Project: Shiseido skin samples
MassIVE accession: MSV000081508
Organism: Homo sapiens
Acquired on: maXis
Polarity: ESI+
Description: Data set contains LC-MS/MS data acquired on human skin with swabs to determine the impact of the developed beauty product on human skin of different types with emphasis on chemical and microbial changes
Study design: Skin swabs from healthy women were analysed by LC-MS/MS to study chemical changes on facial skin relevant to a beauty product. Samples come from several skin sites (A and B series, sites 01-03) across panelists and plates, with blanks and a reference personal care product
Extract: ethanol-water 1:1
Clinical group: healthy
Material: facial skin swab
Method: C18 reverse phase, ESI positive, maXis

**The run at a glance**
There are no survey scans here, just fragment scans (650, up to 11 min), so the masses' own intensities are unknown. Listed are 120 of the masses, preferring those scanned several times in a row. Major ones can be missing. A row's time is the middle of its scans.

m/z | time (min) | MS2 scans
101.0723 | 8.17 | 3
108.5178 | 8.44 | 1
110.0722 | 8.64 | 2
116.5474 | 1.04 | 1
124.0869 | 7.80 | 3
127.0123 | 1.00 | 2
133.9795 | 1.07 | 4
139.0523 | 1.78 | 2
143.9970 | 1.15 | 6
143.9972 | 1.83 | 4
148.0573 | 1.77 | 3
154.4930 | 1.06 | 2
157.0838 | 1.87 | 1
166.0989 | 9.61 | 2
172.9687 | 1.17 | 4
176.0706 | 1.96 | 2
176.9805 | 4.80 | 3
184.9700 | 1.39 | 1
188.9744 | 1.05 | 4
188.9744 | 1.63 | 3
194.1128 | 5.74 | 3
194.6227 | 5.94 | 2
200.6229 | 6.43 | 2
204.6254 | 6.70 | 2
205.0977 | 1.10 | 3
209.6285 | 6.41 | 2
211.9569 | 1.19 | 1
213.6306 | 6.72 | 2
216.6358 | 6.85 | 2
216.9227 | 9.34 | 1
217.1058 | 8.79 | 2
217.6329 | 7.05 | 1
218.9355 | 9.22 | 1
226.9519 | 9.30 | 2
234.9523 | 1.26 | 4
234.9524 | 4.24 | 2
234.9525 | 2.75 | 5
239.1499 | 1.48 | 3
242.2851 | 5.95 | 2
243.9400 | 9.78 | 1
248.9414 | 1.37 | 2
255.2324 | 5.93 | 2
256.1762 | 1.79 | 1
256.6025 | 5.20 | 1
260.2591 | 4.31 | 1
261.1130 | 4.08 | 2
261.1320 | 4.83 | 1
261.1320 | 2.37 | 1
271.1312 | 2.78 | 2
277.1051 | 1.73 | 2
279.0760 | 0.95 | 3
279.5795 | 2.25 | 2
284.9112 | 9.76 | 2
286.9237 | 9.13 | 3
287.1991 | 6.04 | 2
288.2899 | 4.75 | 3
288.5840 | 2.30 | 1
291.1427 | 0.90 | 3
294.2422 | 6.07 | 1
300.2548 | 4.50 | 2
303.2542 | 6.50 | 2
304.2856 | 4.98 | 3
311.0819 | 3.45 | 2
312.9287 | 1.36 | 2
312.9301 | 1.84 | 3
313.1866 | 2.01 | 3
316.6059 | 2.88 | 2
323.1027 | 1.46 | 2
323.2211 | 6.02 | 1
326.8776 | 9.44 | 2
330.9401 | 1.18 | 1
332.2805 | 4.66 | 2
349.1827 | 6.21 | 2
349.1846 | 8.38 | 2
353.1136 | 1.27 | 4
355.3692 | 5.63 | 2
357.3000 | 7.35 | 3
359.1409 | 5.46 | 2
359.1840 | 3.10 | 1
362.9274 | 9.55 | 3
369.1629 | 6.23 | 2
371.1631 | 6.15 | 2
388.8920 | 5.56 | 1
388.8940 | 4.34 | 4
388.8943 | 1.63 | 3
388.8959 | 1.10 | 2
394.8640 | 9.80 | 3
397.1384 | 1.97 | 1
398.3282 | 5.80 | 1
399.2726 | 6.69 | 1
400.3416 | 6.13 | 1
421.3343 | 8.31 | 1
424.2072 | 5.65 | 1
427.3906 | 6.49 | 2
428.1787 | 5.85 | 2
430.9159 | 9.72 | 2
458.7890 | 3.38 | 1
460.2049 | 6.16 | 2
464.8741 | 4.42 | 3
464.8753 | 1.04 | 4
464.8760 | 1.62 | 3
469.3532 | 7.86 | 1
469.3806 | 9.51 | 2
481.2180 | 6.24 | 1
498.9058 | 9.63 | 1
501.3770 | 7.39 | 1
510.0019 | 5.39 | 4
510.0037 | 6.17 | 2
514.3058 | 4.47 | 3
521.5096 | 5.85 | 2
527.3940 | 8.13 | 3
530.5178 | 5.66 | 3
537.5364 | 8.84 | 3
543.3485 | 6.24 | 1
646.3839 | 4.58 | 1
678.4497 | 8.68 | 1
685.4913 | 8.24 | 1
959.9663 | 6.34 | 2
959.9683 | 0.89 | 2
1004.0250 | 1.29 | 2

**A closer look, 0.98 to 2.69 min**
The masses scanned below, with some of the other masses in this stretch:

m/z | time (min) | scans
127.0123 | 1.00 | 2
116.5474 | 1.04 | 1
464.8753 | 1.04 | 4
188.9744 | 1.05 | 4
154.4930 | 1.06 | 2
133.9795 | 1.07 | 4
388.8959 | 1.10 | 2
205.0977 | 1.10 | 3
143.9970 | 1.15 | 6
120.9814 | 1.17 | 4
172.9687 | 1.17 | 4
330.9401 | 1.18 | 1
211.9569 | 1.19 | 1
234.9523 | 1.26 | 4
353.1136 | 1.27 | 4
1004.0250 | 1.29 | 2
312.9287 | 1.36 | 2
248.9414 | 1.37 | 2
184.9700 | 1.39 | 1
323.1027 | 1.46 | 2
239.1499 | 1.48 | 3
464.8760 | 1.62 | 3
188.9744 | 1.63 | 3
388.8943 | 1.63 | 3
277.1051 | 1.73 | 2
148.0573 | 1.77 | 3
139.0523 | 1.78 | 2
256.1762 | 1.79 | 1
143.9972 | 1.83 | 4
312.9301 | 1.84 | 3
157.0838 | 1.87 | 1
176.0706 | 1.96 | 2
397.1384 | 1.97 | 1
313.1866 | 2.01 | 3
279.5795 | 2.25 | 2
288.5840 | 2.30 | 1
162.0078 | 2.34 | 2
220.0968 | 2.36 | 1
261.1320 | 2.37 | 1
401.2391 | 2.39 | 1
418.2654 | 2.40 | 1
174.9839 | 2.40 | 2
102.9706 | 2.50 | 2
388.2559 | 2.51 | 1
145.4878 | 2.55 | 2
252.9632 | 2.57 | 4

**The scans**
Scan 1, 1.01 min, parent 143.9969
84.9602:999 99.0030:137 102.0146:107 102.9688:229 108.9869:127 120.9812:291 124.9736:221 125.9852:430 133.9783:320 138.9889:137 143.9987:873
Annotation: Likely inorganic or metal-containing ion. Confidence 0.80.

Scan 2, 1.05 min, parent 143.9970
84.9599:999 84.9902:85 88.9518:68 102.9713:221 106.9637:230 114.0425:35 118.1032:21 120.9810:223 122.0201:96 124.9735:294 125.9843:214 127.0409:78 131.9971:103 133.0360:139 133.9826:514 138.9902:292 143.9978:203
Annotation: Likely inorganic or metal-containing ion. Confidence 0.80.

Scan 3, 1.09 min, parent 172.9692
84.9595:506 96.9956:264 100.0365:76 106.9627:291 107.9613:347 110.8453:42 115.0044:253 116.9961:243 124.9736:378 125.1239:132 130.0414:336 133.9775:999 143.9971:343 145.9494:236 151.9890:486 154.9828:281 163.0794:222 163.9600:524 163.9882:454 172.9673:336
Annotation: Likely inorganic or metal-containing ion. A better scan would help confirm this. Confidence 0.77.

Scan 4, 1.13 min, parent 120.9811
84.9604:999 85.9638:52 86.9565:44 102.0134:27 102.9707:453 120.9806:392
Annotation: Precursor loses H2O to 102.9707, 2 H2O to 84.9604.

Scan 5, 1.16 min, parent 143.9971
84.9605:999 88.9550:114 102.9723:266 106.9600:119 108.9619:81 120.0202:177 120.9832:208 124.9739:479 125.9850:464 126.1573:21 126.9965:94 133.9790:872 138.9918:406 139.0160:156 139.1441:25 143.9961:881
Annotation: Likely inorganic or metal-containing ion. Confidence 0.80.

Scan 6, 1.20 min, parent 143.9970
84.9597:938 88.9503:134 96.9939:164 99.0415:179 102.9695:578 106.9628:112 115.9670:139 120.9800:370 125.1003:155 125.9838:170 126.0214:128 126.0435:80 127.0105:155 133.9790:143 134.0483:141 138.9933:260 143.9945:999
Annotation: Likely inorganic or metal-containing ion. Confidence 0.80.

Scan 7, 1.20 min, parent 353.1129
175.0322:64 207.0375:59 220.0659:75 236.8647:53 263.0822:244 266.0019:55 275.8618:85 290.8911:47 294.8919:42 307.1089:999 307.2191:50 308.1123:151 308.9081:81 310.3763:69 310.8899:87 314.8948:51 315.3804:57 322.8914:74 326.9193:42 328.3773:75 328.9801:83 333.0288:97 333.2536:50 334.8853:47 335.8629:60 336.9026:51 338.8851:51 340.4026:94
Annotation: Ion formula probably C19H17N2O5+. A better scan would help confirm this. Confidence 0.75.
Peaks: 307.1089 C18H15N2O3+ (CH2O2 lost) | 263.0822 C16H11N2O2+ (C3H6O3 lost)

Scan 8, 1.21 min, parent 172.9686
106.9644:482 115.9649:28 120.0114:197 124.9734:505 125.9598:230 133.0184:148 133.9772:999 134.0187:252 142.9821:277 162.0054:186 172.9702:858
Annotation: Likely inorganic or metal-containing ion. Confidence 0.80.

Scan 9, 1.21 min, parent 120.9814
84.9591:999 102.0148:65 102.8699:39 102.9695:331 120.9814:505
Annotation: Reads as calcium adduct ion (CaCH5O4+). A better scan would help confirm this. Confidence 0.79.

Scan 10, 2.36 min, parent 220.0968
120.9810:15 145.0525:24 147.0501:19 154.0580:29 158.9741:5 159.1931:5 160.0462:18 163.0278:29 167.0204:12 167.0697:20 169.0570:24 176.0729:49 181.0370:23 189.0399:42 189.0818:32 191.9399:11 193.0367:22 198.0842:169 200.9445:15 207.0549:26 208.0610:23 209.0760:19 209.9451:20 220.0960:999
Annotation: Ion formula probably C12H14NO3+. A better scan would help confirm this.

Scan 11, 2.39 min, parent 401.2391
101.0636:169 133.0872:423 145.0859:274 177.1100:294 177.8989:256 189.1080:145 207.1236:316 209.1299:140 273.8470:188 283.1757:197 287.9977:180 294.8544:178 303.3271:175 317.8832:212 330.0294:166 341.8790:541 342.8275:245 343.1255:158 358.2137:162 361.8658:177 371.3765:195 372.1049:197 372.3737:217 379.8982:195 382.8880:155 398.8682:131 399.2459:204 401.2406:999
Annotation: The ion is C17H37O10+. A better scan would help confirm this. Much of the strong signal is not assigned to this ion.

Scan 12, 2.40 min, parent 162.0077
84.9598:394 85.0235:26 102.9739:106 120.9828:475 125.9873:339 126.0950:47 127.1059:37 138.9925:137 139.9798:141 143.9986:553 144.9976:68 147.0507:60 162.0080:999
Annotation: Likely inorganic or metal-containing ion. Confidence 0.80.

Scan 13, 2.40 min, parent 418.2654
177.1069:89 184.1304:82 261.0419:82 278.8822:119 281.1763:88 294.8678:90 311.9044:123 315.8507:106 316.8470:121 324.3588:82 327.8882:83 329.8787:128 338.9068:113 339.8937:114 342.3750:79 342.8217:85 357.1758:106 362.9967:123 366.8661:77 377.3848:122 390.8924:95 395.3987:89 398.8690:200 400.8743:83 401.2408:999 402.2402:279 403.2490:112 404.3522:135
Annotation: Ion formula probably C17H40NO10+. A better scan would help confirm this. Much of the strong signal is not assigned to this ion.

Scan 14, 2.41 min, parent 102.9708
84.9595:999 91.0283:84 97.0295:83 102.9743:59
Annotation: Likely inorganic or metal-containing ion. A better scan would help confirm this. Confidence 0.78.

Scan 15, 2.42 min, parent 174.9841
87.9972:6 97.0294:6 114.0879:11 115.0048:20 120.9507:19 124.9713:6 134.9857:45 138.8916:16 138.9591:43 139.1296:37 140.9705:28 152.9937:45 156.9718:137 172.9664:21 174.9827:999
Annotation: Likely inorganic or metal-containing ion. A better scan would help confirm this. Confidence 0.78.

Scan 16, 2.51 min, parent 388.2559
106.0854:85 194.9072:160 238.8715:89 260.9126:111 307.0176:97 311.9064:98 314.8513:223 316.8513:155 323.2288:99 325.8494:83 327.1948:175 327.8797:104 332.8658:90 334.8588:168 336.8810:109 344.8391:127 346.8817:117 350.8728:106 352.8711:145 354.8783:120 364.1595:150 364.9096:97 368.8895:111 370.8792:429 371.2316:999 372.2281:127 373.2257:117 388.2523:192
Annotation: Ion formula probably C16H38NO9+. A better scan would help confirm this. Much of the strong signal is not assigned to this ion.

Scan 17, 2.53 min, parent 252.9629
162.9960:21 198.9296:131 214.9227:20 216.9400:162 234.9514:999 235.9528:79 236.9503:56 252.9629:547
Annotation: Likely inorganic or metal-containing ion. Confidence 0.80.

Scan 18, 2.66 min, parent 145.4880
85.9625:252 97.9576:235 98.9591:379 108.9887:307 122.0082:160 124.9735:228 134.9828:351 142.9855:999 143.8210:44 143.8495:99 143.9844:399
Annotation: Likely inorganic or metal-containing ion. A better scan would help confirm this. Confidence 0.75.

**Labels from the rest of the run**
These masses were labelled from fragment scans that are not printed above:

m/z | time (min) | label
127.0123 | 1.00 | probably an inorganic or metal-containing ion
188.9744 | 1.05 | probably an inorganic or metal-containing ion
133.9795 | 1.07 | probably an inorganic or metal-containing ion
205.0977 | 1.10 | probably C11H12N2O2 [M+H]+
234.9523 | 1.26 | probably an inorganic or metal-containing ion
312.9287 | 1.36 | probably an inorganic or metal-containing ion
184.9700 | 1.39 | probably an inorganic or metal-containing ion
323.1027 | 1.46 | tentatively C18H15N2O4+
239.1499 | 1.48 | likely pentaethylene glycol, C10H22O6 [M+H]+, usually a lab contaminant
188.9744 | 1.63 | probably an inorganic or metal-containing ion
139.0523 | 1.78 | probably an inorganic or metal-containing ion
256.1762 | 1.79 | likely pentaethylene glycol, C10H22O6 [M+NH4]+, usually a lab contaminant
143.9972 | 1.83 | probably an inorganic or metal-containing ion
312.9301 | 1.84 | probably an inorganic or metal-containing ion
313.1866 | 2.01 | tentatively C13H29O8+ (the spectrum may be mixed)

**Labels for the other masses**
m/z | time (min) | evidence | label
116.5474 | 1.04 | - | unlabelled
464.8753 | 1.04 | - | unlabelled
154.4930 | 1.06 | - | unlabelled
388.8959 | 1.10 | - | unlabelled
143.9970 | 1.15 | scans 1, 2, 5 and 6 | probably an inorganic or metal-containing ion
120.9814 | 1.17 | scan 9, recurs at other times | probably a calcium adduct ion (perhaps background, or a peak's tail)
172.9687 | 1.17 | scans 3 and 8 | probably an inorganic or metal-containing ion
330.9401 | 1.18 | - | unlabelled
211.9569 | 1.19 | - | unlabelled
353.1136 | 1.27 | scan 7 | tentatively C19H17N2O5+
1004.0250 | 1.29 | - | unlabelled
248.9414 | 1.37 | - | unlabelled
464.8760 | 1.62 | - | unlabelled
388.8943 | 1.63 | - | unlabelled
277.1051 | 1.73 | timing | probably [M+K]+ of the molecule that gives 256.1762 (likely pentaethylene glycol), usually a lab contaminant
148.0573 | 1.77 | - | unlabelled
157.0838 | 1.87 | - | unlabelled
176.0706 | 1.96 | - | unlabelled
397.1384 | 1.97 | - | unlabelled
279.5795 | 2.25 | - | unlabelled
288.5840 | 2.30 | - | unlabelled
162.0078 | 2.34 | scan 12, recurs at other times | probably an inorganic or metal-containing ion (perhaps background, or a peak's tail)
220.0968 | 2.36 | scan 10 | tentatively C12H14NO3+
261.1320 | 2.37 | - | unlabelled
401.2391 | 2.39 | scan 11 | probably C17H37O10+ (the spectrum may be mixed)
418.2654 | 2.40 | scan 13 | tentatively C17H40NO10+ (the spectrum may be mixed)
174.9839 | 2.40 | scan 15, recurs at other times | probably an inorganic or metal-containing ion (perhaps background, or a peak's tail)
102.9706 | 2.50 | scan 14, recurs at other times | probably an inorganic or metal-containing ion (perhaps background, or a peak's tail)
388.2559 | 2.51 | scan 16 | tentatively C16H38NO9+ (the spectrum may be mixed)
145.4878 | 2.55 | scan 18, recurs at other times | probably an inorganic or metal-containing ion (perhaps background, or a peak's tail)
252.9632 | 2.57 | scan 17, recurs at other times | probably an inorganic or metal-containing ion (perhaps background, or a peak's tail)

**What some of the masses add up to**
- At 1.79 min, 2 masses probably come from one molecule, likely pentaethylene glycol (C10H22O6), usually a lab contaminant: 256.1762 [M+NH4]+ and 277.1051 [M+K]+.